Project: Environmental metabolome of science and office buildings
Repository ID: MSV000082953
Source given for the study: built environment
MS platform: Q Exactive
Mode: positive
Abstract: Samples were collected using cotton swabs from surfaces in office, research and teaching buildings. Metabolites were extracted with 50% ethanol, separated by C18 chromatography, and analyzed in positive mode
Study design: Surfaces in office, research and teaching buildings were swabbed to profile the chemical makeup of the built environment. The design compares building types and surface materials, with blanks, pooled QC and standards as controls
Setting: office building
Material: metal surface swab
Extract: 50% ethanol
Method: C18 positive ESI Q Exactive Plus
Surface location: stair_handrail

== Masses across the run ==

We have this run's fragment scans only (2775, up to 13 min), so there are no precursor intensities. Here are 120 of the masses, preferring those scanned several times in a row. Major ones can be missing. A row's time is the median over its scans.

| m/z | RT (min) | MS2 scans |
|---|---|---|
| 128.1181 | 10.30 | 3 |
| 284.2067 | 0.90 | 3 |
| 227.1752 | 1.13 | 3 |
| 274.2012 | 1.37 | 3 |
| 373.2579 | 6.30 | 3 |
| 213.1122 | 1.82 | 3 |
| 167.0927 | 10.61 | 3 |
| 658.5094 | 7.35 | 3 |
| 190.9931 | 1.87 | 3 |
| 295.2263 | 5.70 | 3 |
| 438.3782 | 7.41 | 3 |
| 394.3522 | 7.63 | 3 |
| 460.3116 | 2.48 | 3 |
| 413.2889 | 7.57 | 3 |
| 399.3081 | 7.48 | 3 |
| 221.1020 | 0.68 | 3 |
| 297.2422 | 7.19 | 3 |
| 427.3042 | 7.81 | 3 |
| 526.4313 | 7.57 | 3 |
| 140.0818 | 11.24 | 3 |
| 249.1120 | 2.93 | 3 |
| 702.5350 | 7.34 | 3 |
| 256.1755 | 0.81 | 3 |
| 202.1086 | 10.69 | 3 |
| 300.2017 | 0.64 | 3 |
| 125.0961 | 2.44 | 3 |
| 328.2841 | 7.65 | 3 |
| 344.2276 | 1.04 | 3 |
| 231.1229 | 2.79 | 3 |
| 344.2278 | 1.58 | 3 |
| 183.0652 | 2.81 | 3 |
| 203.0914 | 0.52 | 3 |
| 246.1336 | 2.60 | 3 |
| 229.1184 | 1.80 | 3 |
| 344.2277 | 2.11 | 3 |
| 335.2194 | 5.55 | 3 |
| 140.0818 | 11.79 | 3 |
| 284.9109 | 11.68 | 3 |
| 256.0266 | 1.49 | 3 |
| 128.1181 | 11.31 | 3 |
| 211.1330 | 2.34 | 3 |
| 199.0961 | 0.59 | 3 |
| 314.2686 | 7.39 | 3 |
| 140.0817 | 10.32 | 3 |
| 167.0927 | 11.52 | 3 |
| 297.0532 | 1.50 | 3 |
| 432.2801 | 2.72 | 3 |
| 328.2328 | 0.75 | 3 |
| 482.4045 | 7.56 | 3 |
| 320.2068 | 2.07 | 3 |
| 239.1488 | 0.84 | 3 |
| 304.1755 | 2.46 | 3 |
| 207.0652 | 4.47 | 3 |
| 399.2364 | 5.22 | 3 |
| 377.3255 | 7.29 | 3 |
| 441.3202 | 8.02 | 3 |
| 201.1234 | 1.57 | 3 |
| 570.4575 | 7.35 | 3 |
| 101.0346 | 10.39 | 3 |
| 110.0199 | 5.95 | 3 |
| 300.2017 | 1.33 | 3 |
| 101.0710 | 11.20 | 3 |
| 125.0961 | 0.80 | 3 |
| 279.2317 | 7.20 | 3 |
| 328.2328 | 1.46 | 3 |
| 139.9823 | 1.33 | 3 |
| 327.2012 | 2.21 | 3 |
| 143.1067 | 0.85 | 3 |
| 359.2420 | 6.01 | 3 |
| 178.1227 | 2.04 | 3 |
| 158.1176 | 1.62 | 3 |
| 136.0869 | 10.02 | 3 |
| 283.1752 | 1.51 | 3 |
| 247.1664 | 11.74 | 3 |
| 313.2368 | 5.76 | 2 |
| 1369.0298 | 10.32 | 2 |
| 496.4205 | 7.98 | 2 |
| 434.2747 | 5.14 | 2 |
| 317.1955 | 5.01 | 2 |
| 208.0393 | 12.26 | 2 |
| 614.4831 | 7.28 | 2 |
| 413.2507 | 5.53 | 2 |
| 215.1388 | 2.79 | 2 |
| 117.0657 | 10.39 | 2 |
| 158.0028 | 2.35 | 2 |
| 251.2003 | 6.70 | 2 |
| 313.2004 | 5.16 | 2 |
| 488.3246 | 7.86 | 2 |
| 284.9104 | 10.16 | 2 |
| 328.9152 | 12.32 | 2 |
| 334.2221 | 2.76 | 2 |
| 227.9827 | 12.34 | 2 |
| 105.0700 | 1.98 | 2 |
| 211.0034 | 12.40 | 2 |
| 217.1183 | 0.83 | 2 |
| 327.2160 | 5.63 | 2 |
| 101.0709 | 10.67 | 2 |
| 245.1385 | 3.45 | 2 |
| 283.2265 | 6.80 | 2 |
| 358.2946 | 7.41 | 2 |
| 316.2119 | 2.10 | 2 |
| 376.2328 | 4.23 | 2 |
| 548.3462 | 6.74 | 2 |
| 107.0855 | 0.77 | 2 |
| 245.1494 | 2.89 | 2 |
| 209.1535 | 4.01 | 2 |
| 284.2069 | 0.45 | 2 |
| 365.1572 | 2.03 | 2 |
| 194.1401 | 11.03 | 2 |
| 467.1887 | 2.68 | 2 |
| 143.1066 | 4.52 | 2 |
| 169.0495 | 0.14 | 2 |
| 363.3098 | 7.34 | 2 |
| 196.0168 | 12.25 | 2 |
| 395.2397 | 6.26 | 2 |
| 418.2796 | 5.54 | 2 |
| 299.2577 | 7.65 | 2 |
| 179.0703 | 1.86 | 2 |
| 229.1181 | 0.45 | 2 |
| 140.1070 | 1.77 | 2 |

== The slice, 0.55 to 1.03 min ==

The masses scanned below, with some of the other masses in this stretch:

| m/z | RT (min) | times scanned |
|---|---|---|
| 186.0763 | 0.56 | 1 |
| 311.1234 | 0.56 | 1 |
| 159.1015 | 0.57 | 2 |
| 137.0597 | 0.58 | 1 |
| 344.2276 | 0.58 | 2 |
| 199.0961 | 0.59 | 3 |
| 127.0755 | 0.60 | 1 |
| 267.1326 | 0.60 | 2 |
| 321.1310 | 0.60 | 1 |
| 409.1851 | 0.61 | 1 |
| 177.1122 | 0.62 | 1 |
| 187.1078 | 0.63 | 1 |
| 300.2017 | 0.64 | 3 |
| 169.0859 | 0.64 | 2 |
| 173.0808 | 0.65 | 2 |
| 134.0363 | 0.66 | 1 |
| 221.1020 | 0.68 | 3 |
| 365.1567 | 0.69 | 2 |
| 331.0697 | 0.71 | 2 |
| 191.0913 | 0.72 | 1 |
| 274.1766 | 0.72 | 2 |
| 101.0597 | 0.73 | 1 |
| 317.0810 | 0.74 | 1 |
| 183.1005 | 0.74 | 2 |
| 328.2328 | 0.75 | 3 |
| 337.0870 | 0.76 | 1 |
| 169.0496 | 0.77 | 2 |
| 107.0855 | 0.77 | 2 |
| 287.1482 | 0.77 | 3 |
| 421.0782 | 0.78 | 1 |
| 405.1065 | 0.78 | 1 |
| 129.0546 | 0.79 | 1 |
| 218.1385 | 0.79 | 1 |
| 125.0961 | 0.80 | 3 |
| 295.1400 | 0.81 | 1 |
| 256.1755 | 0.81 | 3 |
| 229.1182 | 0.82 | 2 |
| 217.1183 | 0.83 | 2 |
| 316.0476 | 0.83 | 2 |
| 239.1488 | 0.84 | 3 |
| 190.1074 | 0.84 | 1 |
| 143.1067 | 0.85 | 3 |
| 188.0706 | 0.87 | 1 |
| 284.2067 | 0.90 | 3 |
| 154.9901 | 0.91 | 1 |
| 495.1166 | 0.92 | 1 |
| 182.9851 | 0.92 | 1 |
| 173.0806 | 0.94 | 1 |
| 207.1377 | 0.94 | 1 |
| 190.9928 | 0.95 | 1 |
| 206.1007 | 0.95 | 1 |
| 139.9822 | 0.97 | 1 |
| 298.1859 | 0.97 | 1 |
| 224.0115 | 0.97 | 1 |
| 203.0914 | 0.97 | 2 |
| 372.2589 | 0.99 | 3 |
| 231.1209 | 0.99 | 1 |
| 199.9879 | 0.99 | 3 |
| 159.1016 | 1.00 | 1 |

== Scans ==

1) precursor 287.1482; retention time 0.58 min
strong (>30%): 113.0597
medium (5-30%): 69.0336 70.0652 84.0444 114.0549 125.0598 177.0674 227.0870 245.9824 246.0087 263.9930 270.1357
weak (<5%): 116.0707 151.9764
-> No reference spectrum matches. No confident formula. Low-mass fragments fit 125.0598 C7H9O2+, 114.0549 C5H8NO2+, 113.0597 C6H9O2+, 84.0444 C4H6NO+, 70.0652 C4H8N+, 69.0336 C4H5O+.

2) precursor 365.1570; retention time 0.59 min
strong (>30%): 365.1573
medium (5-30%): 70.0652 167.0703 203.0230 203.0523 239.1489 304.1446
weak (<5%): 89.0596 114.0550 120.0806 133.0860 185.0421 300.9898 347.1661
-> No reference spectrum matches. No confident formula. Low-mass fragments fit 133.0860 C6H13O3+, 120.0806 C8H10N+, 114.0550 C5H8NO2+, 89.0596 C4H9O2+, 70.0652 C4H8N+. Often a marker: 133.0860 (polyethylene glycol unit), 120.0806 (phenylalanine immonium), 89.0596 (polyethylene glycol unit); isomers are possible.

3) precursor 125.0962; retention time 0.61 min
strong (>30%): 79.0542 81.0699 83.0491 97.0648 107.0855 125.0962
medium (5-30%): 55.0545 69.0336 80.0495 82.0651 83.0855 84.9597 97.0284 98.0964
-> Likely formula C8H12O ([M+H]+, ion C8H13O+).
Structure candidates for C8H12O [M+H]+, most likely first: 0.06 2,4-dimethylcyclohex-2-en-1-one, CC1=CC(C)CCC1=O; 0.06 3,4-dimethylcyclohex-2-en-1-one, CC1=CC(=O)CCC1C; 0.03 1-(5-methylcyclopenten-1-yl)ethanone, CC(=O)C1=CCCC1C; 0.03 2,3-Dimethyl-2-cyclohexen-1-one, CC1=C(C)C(=O)CCC1; 0.82 not listed
Peaks: 125.0962 = C8H13O+ (precursor); 107.0855 = C8H11+; 97.0648 = C6H9O+; 83.0855 = C6H11+; 83.0491 = C5H7O+; 81.0699 = C6H9+; 79.0542 = C6H7+; 69.0336 = C4H5O+; 55.0545 = C4H7+

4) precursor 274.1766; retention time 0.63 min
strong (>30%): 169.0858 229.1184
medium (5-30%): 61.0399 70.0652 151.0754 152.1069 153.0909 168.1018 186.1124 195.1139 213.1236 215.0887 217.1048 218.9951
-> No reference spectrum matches. No confident formula. Mass differences fit C2H7N to 229.1184. Low-mass fragments fit 152.1069 C9H14NO+, 151.0754 C9H11O2+, 70.0652 C4H8N+.

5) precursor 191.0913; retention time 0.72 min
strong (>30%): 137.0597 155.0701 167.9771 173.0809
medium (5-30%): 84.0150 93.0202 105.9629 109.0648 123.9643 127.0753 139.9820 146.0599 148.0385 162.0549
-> Likely formula C8H14O5 ([M+H]+, ion C8H15O5+).
Peaks: 173.0809 = C8H13O4+; 155.0701 = C8H11O3+; 137.0597 = C8H9O2+; 127.0753 = C7H11O2+; 109.0648 = C7H9O+

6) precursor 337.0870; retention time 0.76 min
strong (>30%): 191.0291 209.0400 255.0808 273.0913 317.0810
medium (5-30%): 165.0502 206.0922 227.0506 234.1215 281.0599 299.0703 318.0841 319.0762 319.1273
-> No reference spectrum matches. Formula candidates: C20H14FO4+ 0.25. Mass differences fit H2O to 319.0762, HF to 317.0810, C6H10O4 to 191.0291.

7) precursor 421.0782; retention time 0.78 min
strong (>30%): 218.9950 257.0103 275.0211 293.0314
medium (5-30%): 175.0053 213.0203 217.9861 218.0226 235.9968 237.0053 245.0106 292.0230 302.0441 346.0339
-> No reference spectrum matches. No confident formula. Mass differences fit C6H10O4 to 275.0211.

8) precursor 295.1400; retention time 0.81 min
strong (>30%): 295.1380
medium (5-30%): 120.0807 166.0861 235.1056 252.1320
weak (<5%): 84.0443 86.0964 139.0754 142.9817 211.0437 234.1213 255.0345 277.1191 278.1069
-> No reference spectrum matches. No confident formula. Low-mass fragments fit 120.0807 C8H10N+, 86.0964 C5H12N+, 84.0443 C4H6NO+. Often a marker: 120.0807 (phenylalanine immonium), 84.0443 (glutamate or glutamine fragment); isomers are possible.

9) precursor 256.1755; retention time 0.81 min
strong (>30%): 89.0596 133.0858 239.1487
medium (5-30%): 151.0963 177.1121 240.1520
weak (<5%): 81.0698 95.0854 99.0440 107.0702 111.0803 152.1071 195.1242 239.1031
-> [M+NH4]+ of C10H22O6, probably pentaethylene glycol, OCCOCCOCCOCCOCCO.
Structure candidates for C10H22O6 [M+NH4]+, most likely first: 0.89 pentaethylene glycol, OCCOCCOCCOCCOCCO; 0.11 not listed
Peaks: 239.1487 = C10H23O6+; 177.1121 = C8H17O4+ (piece *CCOCCOCCOCCO); 151.0963 = C6H15O4+ (piece *OCCOCCOCCO); 133.0858 = C6H13O3+ (piece *CCOCCOCCO); 111.0803 = C7H11O+; 89.0596 = C4H9O2+ (piece *CCOCCO)

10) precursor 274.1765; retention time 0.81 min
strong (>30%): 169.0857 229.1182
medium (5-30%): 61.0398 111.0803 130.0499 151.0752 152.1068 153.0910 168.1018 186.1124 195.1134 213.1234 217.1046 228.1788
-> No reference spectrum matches. Formula candidates: C12H24N3O4+ 0.67. Top candidate: [M+H]+ of C12H23N3O4. Assuming C12H24N3O4+: peaks explained: 229.1182 C10H17N2O4+, 213.1234 C10H17N2O3+, 195.1134 C10H15N2O2+, 186.1124 C9H16NO3+, 169.0857 C9H13O3+, 168.1018 C9H14NO2+, 153.0910 C9H13O2+, 152.1068 C9H14NO+, 151.0752 C9H11O2+, 130.0499 C5H8NO3+, 111.0803 C7H11O+. Mass differences fit C2H7N to 229.1182.

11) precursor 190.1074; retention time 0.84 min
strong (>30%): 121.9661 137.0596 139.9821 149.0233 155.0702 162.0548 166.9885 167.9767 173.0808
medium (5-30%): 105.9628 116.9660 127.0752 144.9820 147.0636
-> Likely formula C8H12O4 ([M+NH4]+, ion C8H16NO4+). Some main peaks are unassigned, so the spectrum may be mixed.

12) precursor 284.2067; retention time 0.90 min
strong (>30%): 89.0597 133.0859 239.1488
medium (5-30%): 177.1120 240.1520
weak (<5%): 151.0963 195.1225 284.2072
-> [M+NH4]+ of C12H26O6; best candidate, uncertain: 3,6,9,12,15-Pentaoxaheptadecan-1-ol, CCOCCOCCOCCOCCOCCO.
Structure candidates for C12H26O6 [M+NH4]+, most likely first: 0.55 3,6,9,12,15-Pentaoxaheptadecan-1-ol, CCOCCOCCOCCOCCOCCO; 0.45 not listed
Peaks: 284.2072 = C12H30NO6+ (precursor); 239.1488 = C10H23O6+; 133.0859 = C6H13O3+; 89.0597 = C4H9O2+

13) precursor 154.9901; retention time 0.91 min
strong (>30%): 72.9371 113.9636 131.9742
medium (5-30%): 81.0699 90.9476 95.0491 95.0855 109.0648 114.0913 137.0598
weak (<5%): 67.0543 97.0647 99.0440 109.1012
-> Likely inorganic or metal-containing ion.

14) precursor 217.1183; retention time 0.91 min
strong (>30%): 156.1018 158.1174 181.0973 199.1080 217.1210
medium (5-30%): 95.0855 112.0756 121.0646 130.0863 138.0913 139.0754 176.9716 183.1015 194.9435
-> Likely formula C9H16N2O4 ([M+H]+, ion C9H17N2O4+).
Peaks: 199.1080 = C9H15N2O3+; 181.0973 = C9H13N2O2+; 158.1174 = C8H16NO2+; 156.1018 = C8H14NO2+; 139.0754 = C8H11O2+; 138.0913 = C8H12NO+; 130.0863 = C6H12NO2+; 121.0646 = C8H9O+; 112.0756 = C6H10NO+; 95.0855 = C7H11+

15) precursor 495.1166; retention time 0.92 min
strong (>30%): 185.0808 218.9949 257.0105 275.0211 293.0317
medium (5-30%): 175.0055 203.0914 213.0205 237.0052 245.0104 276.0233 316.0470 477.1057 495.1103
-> Reads as iron adduct ion (FeC18H31O12+).

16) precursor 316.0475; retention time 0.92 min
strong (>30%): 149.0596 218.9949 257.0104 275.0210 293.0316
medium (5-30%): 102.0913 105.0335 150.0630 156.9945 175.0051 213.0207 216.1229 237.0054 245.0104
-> Reads as calcium adduct ion (CaC8H19NO7Cl+).

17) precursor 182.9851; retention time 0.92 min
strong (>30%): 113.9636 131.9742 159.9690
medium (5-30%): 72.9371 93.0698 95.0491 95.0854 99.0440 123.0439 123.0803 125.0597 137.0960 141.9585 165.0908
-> Reads as iron adduct ion (FeC5H7N2O2+). This scan alone may not settle the call.

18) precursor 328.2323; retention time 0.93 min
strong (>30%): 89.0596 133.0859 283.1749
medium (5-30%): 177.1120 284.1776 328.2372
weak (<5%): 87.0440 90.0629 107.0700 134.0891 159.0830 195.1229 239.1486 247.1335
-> [M+NH4]+ of C14H30O7; best candidate, uncertain: CCOCCOCCOCCOCCOCCOCCO.
Structure candidates for C14H30O7 [M+NH4]+, most likely first: 0.62 CCOCCOCCOCCOCCOCCOCCO; 0.38 not listed
Peaks: 283.1749 = C12H27O7+; 239.1486 = C10H23O6+; 177.1120 = C8H17O4+; 133.0859 = C6H13O3+; 89.0596 = C4H9O2+

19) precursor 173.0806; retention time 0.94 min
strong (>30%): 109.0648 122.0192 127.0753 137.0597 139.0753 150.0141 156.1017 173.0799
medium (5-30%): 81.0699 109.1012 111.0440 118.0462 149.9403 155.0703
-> Ion formula C8H13O4+; adduct and structure open.

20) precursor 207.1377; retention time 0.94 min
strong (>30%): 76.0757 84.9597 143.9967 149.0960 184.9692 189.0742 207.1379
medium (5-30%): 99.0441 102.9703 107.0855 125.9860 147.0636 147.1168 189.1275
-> Ion formula C13H19O2+; adduct and structure open.

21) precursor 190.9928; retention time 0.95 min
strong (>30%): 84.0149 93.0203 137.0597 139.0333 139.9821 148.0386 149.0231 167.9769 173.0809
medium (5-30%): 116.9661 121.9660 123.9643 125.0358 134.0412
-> Likely inorganic or metal-containing ion. This scan alone may not settle the call.

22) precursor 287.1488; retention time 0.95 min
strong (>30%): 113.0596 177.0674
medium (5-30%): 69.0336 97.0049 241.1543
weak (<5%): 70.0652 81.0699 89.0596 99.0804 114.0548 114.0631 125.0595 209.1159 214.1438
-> Likely formula C14H22O6 ([M+H]+, ion C14H23O6+). This scan alone may not settle the call.
Structure candidates for C14H22O6 [M+H]+, most likely first: 0.38 C=C(C)C(=O)OCCOCCOCCOC(=O)C(=C)C; 0.62 not listed
Peaks: 113.0596 = C6H9O2+; 81.0699 = C6H9+; 69.0336 = C4H5O+

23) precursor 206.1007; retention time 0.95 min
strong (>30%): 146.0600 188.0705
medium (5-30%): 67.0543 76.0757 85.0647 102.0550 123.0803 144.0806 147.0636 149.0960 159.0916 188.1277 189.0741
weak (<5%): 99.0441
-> [M+H]+ of C11H12N2O2, probably Tryptophan, NC(Cc1c[nH]c2ccccc12)C(=O)O. Class: Indoles and derivatives. The selected precursor is its M+1 isotope peak.

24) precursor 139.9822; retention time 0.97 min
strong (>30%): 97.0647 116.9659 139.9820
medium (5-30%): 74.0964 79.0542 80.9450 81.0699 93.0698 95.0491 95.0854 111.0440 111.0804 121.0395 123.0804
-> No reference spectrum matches. No confident formula.

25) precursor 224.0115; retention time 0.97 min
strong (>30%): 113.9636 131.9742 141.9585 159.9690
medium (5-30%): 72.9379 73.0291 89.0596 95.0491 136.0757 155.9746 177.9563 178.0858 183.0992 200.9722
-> Reads as iron adduct ion (FeC7H10N3O2+).

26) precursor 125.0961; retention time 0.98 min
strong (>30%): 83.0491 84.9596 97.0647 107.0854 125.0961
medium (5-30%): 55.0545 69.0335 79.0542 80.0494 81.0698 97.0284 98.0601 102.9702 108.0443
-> Likely formula C8H12O ([M+H]+, ion C8H13O+).
Structure candidates for C8H12O [M+H]+, most likely first: 0.25 2-butylfuran, CCCCc1ccco1; 0.09 2,3-Dimethyl-2-cyclohexen-1-one, CC1=C(C)C(=O)CCC1; 0.05 6-methylcyclohept-2-en-1-one, CC1CCC=CC(=O)C1; 0.61 not listed
Peaks: 125.0961 = C8H13O+ (precursor); 107.0854 = C8H11+; 97.0647 = C6H9O+; 83.0491 = C5H7O+; 81.0698 = C6H9+; 79.0542 = C6H7+; 69.0335 = C4H5O+; 55.0545 = C4H7+

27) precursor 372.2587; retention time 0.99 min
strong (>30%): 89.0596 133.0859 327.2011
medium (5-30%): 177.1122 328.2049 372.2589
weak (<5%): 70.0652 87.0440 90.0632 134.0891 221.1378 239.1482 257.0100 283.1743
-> Likely formula C16H34O8 ([M+NH4]+, ion C16H38NO8+). Class: Organooxygen compounds.
Peaks: 372.2589 = C16H38NO8+ (precursor); 327.2011 = C14H31O8+; 239.1482 = C10H23O6+; 177.1122 = C8H17O4+; 133.0859 = C6H13O3+; 89.0596 = C4H9O2+; 87.0440 = C4H7O2+

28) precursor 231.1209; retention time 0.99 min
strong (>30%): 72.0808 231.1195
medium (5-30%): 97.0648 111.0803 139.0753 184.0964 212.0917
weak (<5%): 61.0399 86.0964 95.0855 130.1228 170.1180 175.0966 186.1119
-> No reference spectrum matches. No confident formula. Low-mass fragments fit 111.0803 C7H11O+, 97.0648 C6H9O+, 95.0855 C7H11+, 86.0964 C5H12N+, 72.0808 C4H10N+.

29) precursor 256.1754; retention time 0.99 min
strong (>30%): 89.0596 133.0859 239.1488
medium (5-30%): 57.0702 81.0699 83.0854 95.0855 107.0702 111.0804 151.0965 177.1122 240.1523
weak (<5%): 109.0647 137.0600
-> [M+NH4]+ of C10H22O6; best candidate, uncertain: pentaethylene glycol, OCCOCCOCCOCCOCCO.
Structure candidates for C10H22O6 [M+NH4]+, most likely first: 0.63 pentaethylene glycol, OCCOCCOCCOCCOCCO; 0.37 not listed
Peaks: 239.1488 = C10H23O6+; 177.1122 = C8H17O4+; 151.0965 = C6H15O4+; 137.0600 = C8H9O2+; 133.0859 = C6H13O3+; 111.0804 = C7H11O+; 109.0647 = C7H9O+; 107.0702 = C4H11O3+; 95.0855 = C7H11+; 89.0596 = C4H9O2+; 83.0854 = C6H11+; 81.0699 = C6H9+; 57.0702 = C4H9+

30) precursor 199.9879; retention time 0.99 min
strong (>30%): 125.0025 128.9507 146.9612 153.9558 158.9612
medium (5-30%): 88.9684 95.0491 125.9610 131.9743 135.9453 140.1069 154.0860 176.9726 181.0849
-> Reads as iron adduct ion (FeC5H8N2O3+).

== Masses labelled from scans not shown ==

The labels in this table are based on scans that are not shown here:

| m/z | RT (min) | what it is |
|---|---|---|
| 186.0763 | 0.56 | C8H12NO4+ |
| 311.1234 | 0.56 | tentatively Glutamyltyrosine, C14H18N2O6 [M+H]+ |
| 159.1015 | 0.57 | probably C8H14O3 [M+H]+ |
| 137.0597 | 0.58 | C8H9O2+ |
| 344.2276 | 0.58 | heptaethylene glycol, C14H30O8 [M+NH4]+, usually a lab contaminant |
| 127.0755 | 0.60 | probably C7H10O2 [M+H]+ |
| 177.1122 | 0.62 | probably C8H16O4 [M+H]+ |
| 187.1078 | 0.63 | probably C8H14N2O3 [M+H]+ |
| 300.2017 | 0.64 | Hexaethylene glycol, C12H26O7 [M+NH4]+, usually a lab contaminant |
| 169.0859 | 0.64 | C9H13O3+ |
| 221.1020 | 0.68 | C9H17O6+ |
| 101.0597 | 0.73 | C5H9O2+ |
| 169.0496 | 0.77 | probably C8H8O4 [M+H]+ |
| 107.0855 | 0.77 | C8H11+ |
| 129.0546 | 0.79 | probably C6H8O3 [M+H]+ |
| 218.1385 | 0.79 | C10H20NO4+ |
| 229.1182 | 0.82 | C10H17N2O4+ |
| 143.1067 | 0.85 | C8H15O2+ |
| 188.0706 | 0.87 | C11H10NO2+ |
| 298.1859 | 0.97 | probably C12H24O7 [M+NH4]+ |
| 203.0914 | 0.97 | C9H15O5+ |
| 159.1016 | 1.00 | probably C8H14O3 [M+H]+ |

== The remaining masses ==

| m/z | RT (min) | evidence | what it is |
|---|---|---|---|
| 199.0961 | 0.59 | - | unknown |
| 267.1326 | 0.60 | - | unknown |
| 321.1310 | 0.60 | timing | probably [M+K]+ of the molecule that gives 300.2017 (Hexaethylene glycol), usually a lab contaminant |
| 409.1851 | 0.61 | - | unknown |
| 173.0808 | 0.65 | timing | probably [M+H-H2O]+ of the molecule that gives 191.0913 (C8H14O5) |
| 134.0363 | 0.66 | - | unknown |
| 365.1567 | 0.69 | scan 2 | unknown |
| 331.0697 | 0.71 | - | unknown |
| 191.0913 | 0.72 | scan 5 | probably C8H14O5 [M+H]+ |
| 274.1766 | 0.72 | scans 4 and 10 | unknown |
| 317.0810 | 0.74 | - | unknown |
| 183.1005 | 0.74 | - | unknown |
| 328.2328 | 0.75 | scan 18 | tentatively CCOCCOCCOCCOCCOCCOCCO, C14H30O7 [M+NH4]+, usually a lab contaminant |
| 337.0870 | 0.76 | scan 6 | unknown |
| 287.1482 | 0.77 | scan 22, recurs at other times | probably C14H22O6 [M+H]+ (perhaps background, or a peak's tail) |
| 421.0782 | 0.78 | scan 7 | unknown |
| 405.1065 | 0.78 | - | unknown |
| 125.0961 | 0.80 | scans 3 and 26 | probably C8H12O [M+H]+ |
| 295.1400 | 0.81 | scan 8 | unknown |
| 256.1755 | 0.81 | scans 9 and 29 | likely pentaethylene glycol, C10H22O6 [M+NH4]+, usually a lab contaminant |
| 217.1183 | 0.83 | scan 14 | probably C9H16N2O4 [M+H]+ |
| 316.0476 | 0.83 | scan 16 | probably a calcium adduct ion |
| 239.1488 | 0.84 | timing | probably [M+H]+ of the molecule that gives 256.1755 (likely pentaethylene glycol), usually a lab contaminant |
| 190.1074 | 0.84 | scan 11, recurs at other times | probably C8H12O4 [M+NH4]+ (the spectrum may be mixed) (perhaps background, or a peak's tail) |
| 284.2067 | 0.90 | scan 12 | tentatively 3,6,9,12,15-Pentaoxaheptadecan-1-ol, C12H26O6 [M+NH4]+, usually a lab contaminant |
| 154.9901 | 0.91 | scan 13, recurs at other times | probably an inorganic or metal-containing ion (perhaps background, or a peak's tail) |
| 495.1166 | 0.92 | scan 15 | probably an iron adduct ion |
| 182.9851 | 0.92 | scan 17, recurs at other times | probably an iron adduct ion (perhaps background, or a peak's tail) |
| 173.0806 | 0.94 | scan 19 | probably C8H13O4+ |
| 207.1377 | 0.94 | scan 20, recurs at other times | probably C13H19O2+ (perhaps background, or a peak's tail) |
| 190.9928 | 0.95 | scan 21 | probably an inorganic or metal-containing ion |
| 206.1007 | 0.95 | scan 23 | perhaps an isotope peak of C11H13N2O2+ |
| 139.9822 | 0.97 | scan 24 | unknown |
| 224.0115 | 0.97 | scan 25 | probably an iron adduct ion |
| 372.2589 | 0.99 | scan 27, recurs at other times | probably C16H34O8 [M+NH4]+ (perhaps background, or a peak's tail) |
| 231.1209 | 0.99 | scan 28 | unknown |
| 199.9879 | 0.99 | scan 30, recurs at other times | probably an iron adduct ion (perhaps background, or a peak's tail) |

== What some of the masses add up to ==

- At 0.64 min, 2 masses probably come from one molecule, Hexaethylene glycol (C12H26O7), usually a lab contaminant: 300.2017 [M+NH4]+ and 321.1310 [M+K]+.
- At 0.72 min, 2 masses probably come from one molecule, C8H14O5: 191.0913 [M+H]+ and 173.0808 [M+H-H2O]+.
- At 0.81 min, 2 masses probably come from one molecule, likely pentaethylene glycol (C10H22O6), usually a lab contaminant: 256.1755 [M+NH4]+ and 239.1488 [M+H]+.